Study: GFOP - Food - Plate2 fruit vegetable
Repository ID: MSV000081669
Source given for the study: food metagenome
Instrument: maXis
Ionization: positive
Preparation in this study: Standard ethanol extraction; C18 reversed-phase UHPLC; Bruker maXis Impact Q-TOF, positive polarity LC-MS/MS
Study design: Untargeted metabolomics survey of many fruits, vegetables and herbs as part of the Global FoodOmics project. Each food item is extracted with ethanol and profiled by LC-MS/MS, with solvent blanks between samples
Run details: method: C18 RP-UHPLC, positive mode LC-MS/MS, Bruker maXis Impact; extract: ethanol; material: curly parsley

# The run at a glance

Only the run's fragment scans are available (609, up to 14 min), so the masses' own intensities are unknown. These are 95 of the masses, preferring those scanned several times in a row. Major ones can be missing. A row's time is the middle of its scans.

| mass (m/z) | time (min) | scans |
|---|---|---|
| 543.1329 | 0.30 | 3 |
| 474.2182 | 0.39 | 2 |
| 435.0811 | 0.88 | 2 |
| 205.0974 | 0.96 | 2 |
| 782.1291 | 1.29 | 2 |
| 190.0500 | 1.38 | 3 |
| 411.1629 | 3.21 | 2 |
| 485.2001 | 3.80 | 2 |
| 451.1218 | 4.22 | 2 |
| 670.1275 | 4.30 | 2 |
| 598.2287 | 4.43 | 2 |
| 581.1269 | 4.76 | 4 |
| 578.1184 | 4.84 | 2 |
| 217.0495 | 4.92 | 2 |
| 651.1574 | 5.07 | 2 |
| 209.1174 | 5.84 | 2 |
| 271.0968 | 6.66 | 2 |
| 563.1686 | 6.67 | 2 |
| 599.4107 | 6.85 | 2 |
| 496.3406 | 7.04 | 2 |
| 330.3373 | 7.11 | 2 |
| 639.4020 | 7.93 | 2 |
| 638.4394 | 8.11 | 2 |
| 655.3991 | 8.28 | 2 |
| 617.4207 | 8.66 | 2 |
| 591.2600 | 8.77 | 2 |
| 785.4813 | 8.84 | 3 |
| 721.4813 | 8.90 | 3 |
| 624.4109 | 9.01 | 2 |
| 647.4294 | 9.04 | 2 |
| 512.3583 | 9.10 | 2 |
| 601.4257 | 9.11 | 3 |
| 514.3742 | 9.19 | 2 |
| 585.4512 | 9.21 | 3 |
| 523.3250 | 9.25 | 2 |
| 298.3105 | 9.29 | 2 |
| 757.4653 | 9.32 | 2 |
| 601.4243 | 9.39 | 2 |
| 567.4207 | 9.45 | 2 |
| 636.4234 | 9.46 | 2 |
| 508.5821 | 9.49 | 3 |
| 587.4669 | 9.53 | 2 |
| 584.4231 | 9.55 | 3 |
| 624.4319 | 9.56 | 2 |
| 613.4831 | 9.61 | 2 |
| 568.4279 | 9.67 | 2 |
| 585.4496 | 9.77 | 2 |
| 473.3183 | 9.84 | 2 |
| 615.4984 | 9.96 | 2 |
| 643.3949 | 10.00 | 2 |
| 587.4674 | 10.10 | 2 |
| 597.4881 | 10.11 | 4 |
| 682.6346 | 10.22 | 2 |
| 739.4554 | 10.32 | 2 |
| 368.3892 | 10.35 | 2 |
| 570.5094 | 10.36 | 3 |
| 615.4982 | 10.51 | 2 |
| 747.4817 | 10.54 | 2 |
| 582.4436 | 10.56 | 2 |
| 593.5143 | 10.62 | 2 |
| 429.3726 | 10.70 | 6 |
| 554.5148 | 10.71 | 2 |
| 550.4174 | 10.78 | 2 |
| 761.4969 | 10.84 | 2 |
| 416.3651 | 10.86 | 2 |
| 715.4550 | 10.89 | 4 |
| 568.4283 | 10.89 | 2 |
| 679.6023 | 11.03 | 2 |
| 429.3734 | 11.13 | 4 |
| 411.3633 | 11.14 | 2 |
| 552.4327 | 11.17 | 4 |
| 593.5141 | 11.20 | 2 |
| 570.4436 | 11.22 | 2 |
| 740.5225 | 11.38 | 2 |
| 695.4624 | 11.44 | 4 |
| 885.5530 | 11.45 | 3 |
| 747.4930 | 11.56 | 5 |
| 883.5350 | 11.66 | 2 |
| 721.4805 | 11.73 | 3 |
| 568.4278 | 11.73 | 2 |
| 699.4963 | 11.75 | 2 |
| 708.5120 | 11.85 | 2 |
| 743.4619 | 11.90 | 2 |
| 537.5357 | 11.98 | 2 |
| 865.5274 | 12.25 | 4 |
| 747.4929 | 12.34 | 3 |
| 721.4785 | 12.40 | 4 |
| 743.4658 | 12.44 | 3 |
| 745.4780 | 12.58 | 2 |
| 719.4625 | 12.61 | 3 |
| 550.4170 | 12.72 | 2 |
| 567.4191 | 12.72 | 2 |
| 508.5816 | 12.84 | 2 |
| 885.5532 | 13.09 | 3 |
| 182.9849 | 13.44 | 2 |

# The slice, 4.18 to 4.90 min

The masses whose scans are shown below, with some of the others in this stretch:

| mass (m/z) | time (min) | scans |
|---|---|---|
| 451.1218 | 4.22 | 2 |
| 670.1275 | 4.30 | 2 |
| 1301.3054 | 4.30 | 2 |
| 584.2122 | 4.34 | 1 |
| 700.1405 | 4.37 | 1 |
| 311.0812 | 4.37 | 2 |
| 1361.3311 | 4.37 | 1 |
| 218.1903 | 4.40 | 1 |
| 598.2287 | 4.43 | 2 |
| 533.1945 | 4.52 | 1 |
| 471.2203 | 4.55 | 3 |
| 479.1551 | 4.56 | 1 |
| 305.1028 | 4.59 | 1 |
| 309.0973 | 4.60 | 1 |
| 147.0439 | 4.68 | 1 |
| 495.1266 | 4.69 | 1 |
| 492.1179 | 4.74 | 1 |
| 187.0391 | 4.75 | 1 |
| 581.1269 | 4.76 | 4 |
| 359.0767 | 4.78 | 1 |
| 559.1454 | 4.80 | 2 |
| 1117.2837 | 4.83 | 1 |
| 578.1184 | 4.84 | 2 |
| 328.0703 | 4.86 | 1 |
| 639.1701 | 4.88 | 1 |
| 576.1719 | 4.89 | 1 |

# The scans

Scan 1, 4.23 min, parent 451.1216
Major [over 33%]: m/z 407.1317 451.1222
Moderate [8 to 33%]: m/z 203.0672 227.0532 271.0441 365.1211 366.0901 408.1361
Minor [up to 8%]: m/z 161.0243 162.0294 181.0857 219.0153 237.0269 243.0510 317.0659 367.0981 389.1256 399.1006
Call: C19H24NaO11+; most likely C19H24O11 as [M+Na]+. No structure assigned. Likely class: Organooxygen compounds.
Peak formulas, by exact mass:
  161.0243: C9H5O3+
  181.0857: C10H13O3+
  203.0672: C10H12NaO3+
  227.0532: C8H12NaO6+
  243.0510: C10H11O7+
  271.0441: C11H11O8+ (C8H13NaO3 lost)
  317.0659: C16H13O7+
  365.1211: C16H22NaO8+ (C3H2O3 lost)
  367.0981: C15H20NaO9+ (C4H4O2 lost)
  407.1317: C18H24NaO9+ (CO2 lost)
  451.1222: C19H24NaO11+ precursor

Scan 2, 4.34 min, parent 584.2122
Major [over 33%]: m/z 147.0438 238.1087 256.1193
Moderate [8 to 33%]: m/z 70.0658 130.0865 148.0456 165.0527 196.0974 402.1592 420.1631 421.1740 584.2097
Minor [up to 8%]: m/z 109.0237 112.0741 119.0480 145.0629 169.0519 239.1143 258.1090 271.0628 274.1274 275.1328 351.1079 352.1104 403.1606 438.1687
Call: C30H34NO11+; most likely C30H33NO11 as [M+H]+. No structure assigned.
Peak formulas, by exact mass:
  70.0658: C4H8N+
  130.0865: C6H12NO2+
  147.0438: C9H7O2+
  196.0974: C10H14NO3+
  274.1274: C12H20NO6+
  351.1079: C17H19O8+
  403.1606: C18H27O10+ (C12H7NO lost)
  438.1687: C28H24NO4+
  584.2097: C30H34NO11+ precursor

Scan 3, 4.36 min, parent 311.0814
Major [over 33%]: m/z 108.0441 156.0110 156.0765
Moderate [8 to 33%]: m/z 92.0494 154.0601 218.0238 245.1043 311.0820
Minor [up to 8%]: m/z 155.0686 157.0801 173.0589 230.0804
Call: Likely Sulfadimethoxine, COc1cc(NS(=O)(=O)c2ccc(N)cc2)nc(OC)n1 (C12H14N4O4S, [M+H]+). Likely class: Benzene and substituted derivatives.
Ranked candidates for C12H14N4O4S [M+H]+:
  Sulfadimethoxine, COc1cc(NS(=O)(=O)c2ccc(N)cc2)nc(OC)n1 (0.79)
  sulphamoprine, COc1cc(OC)nc(NS(=O)(=O)c2ccc(N)cc2)n1 (0.09)
  Sulfadoxine, COc1ncnc(NS(=O)(=O)c2ccc(N)cc2)c1OC (0.05)
  other (0.07)
Peak formulas, by exact mass:
  92.0494: C6H6N+ (*c1ccc(N)cc1)
  108.0441: C6H6NO+
  154.0601: C6H8N3O2+ (*Nc1cc(OC)nc(OC)n1)
  156.0110: C6H6NO2S+ (*S(=O)(=O)c1ccc(N)cc1)
  156.0765: C6H10N3O2+ (*Nc1cc(OC)nc(OC)n1)
  218.0238: C6H8N3O4S+ (*S(=O)(=O)Nc1cc(OC)nc(OC)n1)
  245.1043: C12H13N4O2+ (H2O2S lost)
  311.0820: C12H15N4O4S+ precursor

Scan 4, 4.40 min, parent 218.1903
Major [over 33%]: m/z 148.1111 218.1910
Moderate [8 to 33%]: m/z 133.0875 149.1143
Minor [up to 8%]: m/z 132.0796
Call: Tentative composition C15H24N+.

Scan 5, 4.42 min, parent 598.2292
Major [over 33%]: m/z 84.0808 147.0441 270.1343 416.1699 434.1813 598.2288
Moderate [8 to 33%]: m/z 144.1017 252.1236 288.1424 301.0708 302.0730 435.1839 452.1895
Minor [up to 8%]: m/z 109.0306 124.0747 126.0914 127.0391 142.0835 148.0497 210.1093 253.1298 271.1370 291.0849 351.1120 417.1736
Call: C31H36NO11+; most likely C31H35NO11 as [M+H]+. No structure assigned.
Peak formulas, by exact mass:
  84.0808: C5H10N+
  126.0914: C7H12NO+
  127.0391: C6H7O3+
  144.1017: C7H14NO2+
  147.0441: C9H7O2+
  252.1236: C13H18NO4+
  270.1343: C13H20NO5+
  291.0849: C15H15O6+
  301.0708: C16H13O6+
  416.1699: C22H26NO7+ (C9H10O4 lost)
  434.1813: C22H28NO8+ (C9H8O3 lost)
  452.1895: C22H30NO9+ (C9H6O2 lost)
  598.2288: C31H36NO11+ precursor

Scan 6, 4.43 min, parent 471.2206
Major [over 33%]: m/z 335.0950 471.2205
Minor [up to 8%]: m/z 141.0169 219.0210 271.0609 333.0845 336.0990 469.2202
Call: C21H36NaO10+; most likely C21H36O10 as [M+Na]+. No structure assigned.
Ranked candidates for C21H36O10 [M+Na]+:
  C=CC(C)(CCC=C(C)C)OC1OC(COC2OC(CO)C(O)C2O)C(O)C(O)C1O (0.10)
  CC(C)=CCCC(C)=CCOC1OC(CO)C(O)C(O)C1OC1OC(CO)C(O)C1O (0.05)
  CC(C)=CCCC(C)=CCOC1OC(COC2OC(CO)C(O)C2O)C(O)C(O)C1O (0.05)
  Linalyl beta-vicianoside, C=CC(C)(CCC=C(C)C)OC1OC(COC2OCC(O)C(O)C2O)C(O)C(O)C1O (0.04)
  other (0.76)
Peak formulas, by exact mass:
  335.0950: C11H20NaO10+ (C10H16 lost)
  471.2205: C21H36NaO10+ precursor

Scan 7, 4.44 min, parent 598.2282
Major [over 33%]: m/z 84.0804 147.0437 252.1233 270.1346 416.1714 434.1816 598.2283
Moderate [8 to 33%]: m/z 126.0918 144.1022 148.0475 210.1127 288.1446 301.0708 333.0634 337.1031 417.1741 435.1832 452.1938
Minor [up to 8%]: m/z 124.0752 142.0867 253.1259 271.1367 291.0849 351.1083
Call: C31H36NO11+; most likely C31H35NO11 as [M+H]+. No structure assigned.
Peak formulas, by exact mass:
  84.0804: C5H10N+
  124.0752: C7H10NO+
  126.0918: C7H12NO+
  142.0867: C7H12NO2+
  144.1022: C7H14NO2+
  147.0437: C9H7O2+
  210.1127: C11H16NO3+
  252.1233: C13H18NO4+
  270.1346: C13H20NO5+
  288.1446: C13H22NO6+
  291.0849: C15H15O6+
  301.0708: C16H13O6+
  351.1083: C17H19O8+
  416.1714: C22H26NO7+ (C9H10O4 lost)
  434.1816: C22H28NO8+ (C9H8O3 lost)
  452.1938: C22H30NO9+ (C9H6O2 lost)
  598.2283: C31H36NO11+ precursor

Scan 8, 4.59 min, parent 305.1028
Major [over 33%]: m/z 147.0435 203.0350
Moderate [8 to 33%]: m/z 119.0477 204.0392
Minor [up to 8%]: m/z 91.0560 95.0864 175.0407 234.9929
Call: Putatively Oxypeucedanin (C16H16O6, [M+H]+): c1(OCC(O)C(C)(C)O)c2ccoc2cc2oc(=O)ccc12. Class: Phenylpropanoids and polyketides > Coumarins and derivatives.
Peak formulas, by exact mass:
  147.0435: C9H7O2+ (C7H10O4 lost)

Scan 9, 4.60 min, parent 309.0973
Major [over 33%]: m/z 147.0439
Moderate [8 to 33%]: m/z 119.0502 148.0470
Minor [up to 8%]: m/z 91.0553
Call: C15H18O8, seen as [M+H-H2O]+. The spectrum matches Glucopyranose, 1-O-[(2E)-3-(2-hydroxyphenyl)-1-oxo-2-propen-1-yl]-, O=C(C=Cc1ccccc1O)OC1OC(CO)C(O)C(O)C1O (MSI level 2). Stereochemistry is not determined. (Phenylpropanoids and polyketides / Cinnamic acids and derivatives).
Peak formulas, by exact mass:
  147.0439: C9H7O2+ (C6H10O5 lost)

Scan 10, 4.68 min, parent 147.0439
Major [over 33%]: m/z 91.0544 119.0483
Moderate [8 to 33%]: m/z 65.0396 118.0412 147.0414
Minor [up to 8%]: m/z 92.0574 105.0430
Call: The ion is C9H7O2+. Possibly formed in the source.
Peak formulas, by exact mass:
  91.0544: C7H7+ (C2O2 lost)
  119.0483: C8H7O+ (CO lost)

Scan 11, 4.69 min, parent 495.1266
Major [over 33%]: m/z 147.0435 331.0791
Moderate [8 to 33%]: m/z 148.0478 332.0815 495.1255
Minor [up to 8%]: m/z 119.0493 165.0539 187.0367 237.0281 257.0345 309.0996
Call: C24H24NaO10+; most likely C24H24O10 as [M+Na]+. No structure assigned. Likely class: Cinnamic acids and derivatives.
Ranked candidates for C24H24O10 [M+Na]+:
  O=C(C=Cc1ccc(O)cc1)OC1OC(CO)C(O)C(OC(=O)C=Cc2ccc(O)cc2)C1O (in silico) (0.09)
  O=C(C=Cc1ccc(O)cc1)OC1OC(CO)C(O)C(O)C1OC(=O)C=Cc1ccc(O)cc1 (in silico) (0.08)
  O=C(C=Cc1ccc(O)cc1)OCC1OC(OC(=O)C=Cc2ccc(O)cc2)C(O)C(O)C1O (0.08)
  O=C(C=Cc1ccc(O)cc1)OC1OC(CO)C(OC(=O)C=Cc2ccc(O)cc2)C(O)C1O (0.08)
  O=CC(OC(=O)C=Cc1ccc(O)cc1)C(OC(=O)C=Cc1ccc(O)cc1)C(O)C(O)CO (0.04)
  other (0.63)
Peak formulas, by exact mass:
  119.0493: C8H7O+
  147.0435: C9H7O2+
  165.0539: C9H9O3+
  187.0367: C9H8NaO3+
  331.0791: C15H16NaO7+ (C9H8O3 lost)
  495.1255: C24H24NaO10+ precursor

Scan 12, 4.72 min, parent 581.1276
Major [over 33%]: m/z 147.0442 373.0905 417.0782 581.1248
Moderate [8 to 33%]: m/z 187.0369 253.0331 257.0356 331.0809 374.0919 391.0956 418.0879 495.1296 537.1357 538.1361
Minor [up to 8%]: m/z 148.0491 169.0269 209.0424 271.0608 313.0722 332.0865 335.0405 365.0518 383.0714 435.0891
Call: C27H26NaO13+; most likely C27H26O13 as [M+Na]+. No structure assigned.
Ranked candidates for C27H26O13 [M+Na]+:
  O=C(O)CC(=O)OCC1OC(OC(=O)C=Cc2ccc(O)cc2)C(O)C(OC(=O)C=Cc2ccc(O)cc2)C1O (in silico) (0.09)
  O=C(O)CC(=O)OCC1OC(OC(=O)C=Cc2ccc(O)cc2)C(OC(=O)C=Cc2ccc(O)cc2)C(O)C1O (in silico) (0.06)
  O=C(O)CC(=O)OCC1OC(OC(=O)C=Cc2ccc(O)cc2)C(O)C(O)C1OC(=O)C=Cc1ccc(O)cc1 (in silico) (0.03)
  other (0.82)
Peak formulas, by exact mass:
  147.0442: C9H7O2+
  169.0269: C9H6NaO2+
  187.0369: C9H8NaO3+
  209.0424: C8H10NaO5+
  271.0608: C15H11O5+
  313.0722: C17H13O6+
  331.0809: C17H15O7+
  335.0405: C15H11O9+
  365.0518: C16H13O10+
  417.0782: C18H18NaO10+ (C9H8O3 lost)
  435.0891: C18H20NaO11+ (C9H6O2 lost)
  495.1296: C26H23O10+ (CH3NaO3 lost)
  537.1357: C26H26NaO11+ (CO2 lost)
  581.1248: C27H26NaO13+ precursor

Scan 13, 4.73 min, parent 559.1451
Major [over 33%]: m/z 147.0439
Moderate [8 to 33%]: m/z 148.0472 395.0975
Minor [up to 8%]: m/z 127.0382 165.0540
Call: Elutes with scan 12, and the two masses fit one molecule, C27H26O13, as [M+Na]+ there and [M+H]+ here. So this ion is probably C27H27O13+.
Ranked candidates for C27H26O13 [M+H]+:
  O=C(O)CC(=O)OCC1OC(OC(=O)C=Cc2ccc(O)cc2)C(O)C(OC(=O)C=Cc2ccc(O)cc2)C1O (in silico) (0.17)
  O=C(O)CC(=O)OCC1OC(OC(=O)C=Cc2ccc(O)cc2)C(OC(=O)C=Cc2ccc(O)cc2)C(O)C1O (in silico) (0.03)
  other (0.80)
Peak formulas, by exact mass:
  127.0382: C6H7O3+
  147.0439: C9H7O2+
  165.0540: C9H9O3+
  395.0975: C18H19O10+ (C9H8O3 lost)

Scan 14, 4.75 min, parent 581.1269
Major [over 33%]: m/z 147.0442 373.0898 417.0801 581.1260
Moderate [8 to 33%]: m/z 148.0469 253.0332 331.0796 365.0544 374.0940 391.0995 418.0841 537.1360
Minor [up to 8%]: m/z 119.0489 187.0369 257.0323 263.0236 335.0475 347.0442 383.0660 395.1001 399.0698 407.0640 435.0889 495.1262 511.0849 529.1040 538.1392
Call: C27H26NaO13+; most likely C27H26O13 as [M+Na]+. No structure assigned.
Ranked candidates for C27H26O13 [M+Na]+:
  O=C(O)CC(=O)OCC1OC(OC(=O)C=Cc2ccc(O)cc2)C(O)C(OC(=O)C=Cc2ccc(O)cc2)C1O (in silico) (0.09)
  O=C(O)CC(=O)OCC1OC(OC(=O)C=Cc2ccc(O)cc2)C(OC(=O)C=Cc2ccc(O)cc2)C(O)C1O (in silico) (0.06)
  O=C(O)CC(=O)OCC1OC(OC(=O)C=Cc2ccc(O)cc2)C(O)C(O)C1OC(=O)C=Cc1ccc(O)cc1 (in silico) (0.03)
  other (0.82)
Peak formulas, by exact mass:
  119.0489: C8H7O+
  147.0442: C9H7O2+
  187.0369: C9H8NaO3+
  373.0898: C17H18NaO8+
  391.0995: C17H20NaO9+ (C10H6O4 lost)
  435.0889: C18H20NaO11+ (C9H6O2 lost)
  495.1262: C24H24NaO10+ (C3H2O3 lost)
  537.1360: C26H26NaO11+ (CO2 lost)
  581.1260: C27H26NaO13+ precursor

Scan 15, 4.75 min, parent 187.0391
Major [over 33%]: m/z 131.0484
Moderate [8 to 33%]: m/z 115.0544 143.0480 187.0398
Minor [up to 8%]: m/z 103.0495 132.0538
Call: The ion is C11H7O3+. Likely class: Coumarins and derivatives.
Peak formulas, by exact mass:
  115.0544: C9H7+ (C2O3 lost)
  131.0484: C9H7O+ (C2O2 lost)
  187.0398: C11H7O3+ precursor

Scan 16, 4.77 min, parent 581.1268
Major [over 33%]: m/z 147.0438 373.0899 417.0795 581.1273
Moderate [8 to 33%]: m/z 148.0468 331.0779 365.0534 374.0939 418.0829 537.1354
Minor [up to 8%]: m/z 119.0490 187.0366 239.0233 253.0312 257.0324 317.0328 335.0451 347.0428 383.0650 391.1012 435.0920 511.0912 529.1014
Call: C27H26NaO13+; most likely C27H26O13 as [M+Na]+. No structure assigned.
Ranked candidates for C27H26O13 [M+Na]+:
  O=C(O)CC(=O)OCC1OC(OC(=O)C=Cc2ccc(O)cc2)C(O)C(OC(=O)C=Cc2ccc(O)cc2)C1O (in silico) (0.09)
  O=C(O)CC(=O)OCC1OC(OC(=O)C=Cc2ccc(O)cc2)C(OC(=O)C=Cc2ccc(O)cc2)C(O)C1O (in silico) (0.06)
  O=C(O)CC(=O)OCC1OC(OC(=O)C=Cc2ccc(O)cc2)C(O)C(O)C1OC(=O)C=Cc1ccc(O)cc1 (in silico) (0.03)
  other (0.82)
Peak formulas, by exact mass:
  119.0490: C8H7O+
  147.0438: C9H7O2+
  187.0366: C9H8NaO3+
  253.0312: C9H10NaO7+
  331.0779: C15H16NaO7+
  435.0920: C20H19O11+ (C7H7NaO2 lost)
  537.1354: C26H26NaO11+ (CO2 lost)
  581.1273: C27H26NaO13+ precursor

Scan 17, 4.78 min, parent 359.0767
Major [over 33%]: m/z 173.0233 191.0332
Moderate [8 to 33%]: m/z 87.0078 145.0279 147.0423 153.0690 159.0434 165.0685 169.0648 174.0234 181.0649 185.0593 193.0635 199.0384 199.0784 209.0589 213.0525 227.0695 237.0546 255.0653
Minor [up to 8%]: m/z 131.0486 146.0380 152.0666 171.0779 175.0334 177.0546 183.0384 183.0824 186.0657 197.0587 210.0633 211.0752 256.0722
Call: Tentative composition C18H15O8+.
Peak formulas, by exact mass:
  87.0078: C3H3O3+
  131.0486: C9H7O+
  145.0279: C9H5O2+
  153.0690: C12H9+
  159.0434: C10H7O2+
  169.0648: C12H9O+ (C6H6O7 lost)
  177.0546: C10H9O3+ (C8H6O5 lost)
  181.0649: C13H9O+ (C5H6O7 lost)
  185.0593: C12H9O2+ (C6H6O6 lost)
  191.0332: C10H7O4+ (C8H8O4 lost)
  197.0587: C13H9O2+ (C5H6O6 lost)
  199.0384: C12H7O3+ (C6H8O5 lost)
  209.0589: C14H9O2+ (C4H6O6 lost)
  211.0752: C14H11O2+ (C4H4O6 lost)
  227.0695: C14H11O3+ (C4H4O5 lost)
  237.0546: C15H9O3+ (C3H6O5 lost)
  255.0653: C15H11O4+ (C3H4O4 lost)

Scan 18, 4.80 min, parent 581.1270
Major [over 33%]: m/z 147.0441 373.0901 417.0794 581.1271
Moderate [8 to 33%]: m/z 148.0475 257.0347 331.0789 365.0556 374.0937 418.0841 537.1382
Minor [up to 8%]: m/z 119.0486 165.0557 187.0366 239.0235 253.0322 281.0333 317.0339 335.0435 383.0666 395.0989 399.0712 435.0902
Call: C27H26NaO13+; most likely C27H26O13 as [M+Na]+. No structure assigned.
Ranked candidates for C27H26O13 [M+Na]+:
  O=C(O)CC(=O)OCC1OC(OC(=O)C=Cc2ccc(O)cc2)C(O)C(OC(=O)C=Cc2ccc(O)cc2)C1O (in silico) (0.09)
  O=C(O)CC(=O)OCC1OC(OC(=O)C=Cc2ccc(O)cc2)C(OC(=O)C=Cc2ccc(O)cc2)C(O)C1O (in silico) (0.06)
  O=C(O)CC(=O)OCC1OC(OC(=O)C=Cc2ccc(O)cc2)C(O)C(O)C1OC(=O)C=Cc1ccc(O)cc1 (in silico) (0.03)
  other (0.82)
Peak formulas, by exact mass:
  119.0486: C8H7O+
  147.0441: C9H7O2+
  187.0366: C9H8NaO3+
  253.0322: C9H10NaO7+
  331.0789: C15H16NaO7+
  395.0989: C18H19O10+ (C9H7NaO3 lost)
  399.0712: C20H15O9+ (C7H11NaO4 lost)
  417.0794: C18H18NaO10+ (C9H8O3 lost)
  537.1382: C26H26NaO11+ (CO2 lost)
  581.1271: C27H26NaO13+ precursor

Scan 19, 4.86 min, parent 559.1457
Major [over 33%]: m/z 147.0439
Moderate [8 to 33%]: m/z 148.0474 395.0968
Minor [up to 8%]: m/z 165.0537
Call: Appears at about the same time as scan 12, and the two masses fit one molecule, C27H26O13, as [M+Na]+ there and [M+H]+ here. That would make the ion C27H27O13+.
Ranked candidates for C27H26O13 [M+H]+:
  O=C(O)CC(=O)OCC1OC(OC(=O)C=Cc2ccc(O)cc2)C(O)C(OC(=O)C=Cc2ccc(O)cc2)C1O (in silico) (0.17)
  O=C(O)CC(=O)OCC1OC(OC(=O)C=Cc2ccc(O)cc2)C(OC(=O)C=Cc2ccc(O)cc2)C(O)C1O (in silico) (0.03)
  other (0.80)
Peak formulas, by exact mass:
  147.0439: C9H7O2+
  165.0537: C9H9O3+
  395.0968: C18H19O10+ (C9H8O3 lost)

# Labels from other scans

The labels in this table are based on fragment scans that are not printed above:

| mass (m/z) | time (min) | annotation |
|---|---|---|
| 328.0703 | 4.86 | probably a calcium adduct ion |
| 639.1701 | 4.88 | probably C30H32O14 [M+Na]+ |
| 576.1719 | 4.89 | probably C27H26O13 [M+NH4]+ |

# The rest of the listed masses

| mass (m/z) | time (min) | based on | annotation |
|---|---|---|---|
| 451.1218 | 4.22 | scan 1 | probably C19H24O11 [M+Na]+ |
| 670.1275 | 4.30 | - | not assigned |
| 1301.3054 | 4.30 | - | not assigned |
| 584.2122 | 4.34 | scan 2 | probably C30H33NO11 [M+H]+ |
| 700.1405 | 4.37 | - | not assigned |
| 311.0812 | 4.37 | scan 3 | likely Sulfadimethoxine, C12H14N4O4S [M+H]+, often an added standard |
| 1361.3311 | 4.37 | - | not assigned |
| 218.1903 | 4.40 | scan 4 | tentatively C15H24N+ |
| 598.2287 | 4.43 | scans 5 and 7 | probably C31H35NO11 [M+H]+ |
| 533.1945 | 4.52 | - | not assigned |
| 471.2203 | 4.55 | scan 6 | probably C21H36O10 [M+Na]+ |
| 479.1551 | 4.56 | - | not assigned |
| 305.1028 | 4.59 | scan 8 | putatively Oxypeucedanin, C16H16O6 [M+H]+ |
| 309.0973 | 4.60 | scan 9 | putatively Glucopyranose, 1-O-[(2E)-3-(2-hydroxyphenyl)-1-oxo-2-propen-1-yl]- or an isomer, C15H18O8 [M+H-H2O]+ |
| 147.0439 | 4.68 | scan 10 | C9H7O2+ |
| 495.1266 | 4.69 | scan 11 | probably C24H24O10 [M+Na]+ |
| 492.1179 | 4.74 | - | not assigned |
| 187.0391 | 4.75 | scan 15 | C11H7O3+ |
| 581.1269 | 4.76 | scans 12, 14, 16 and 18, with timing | probably [M+Na]+ of the molecule that gives 559.1454 (C27H26O13) |
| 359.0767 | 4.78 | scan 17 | tentatively C18H15O8+ |
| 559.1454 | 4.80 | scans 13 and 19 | probably C27H26O13 [M+H]+ |
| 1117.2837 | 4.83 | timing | probably [2M+H]+ of the molecule that gives 559.1454 (C27H26O13) |
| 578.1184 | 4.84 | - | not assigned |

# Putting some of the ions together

- At 4.80 min, 3 masses probably come from one molecule, C27H26O13: 559.1454 [M+H]+, 581.1269 [M+Na]+ and 1117.2837 [2M+H]+.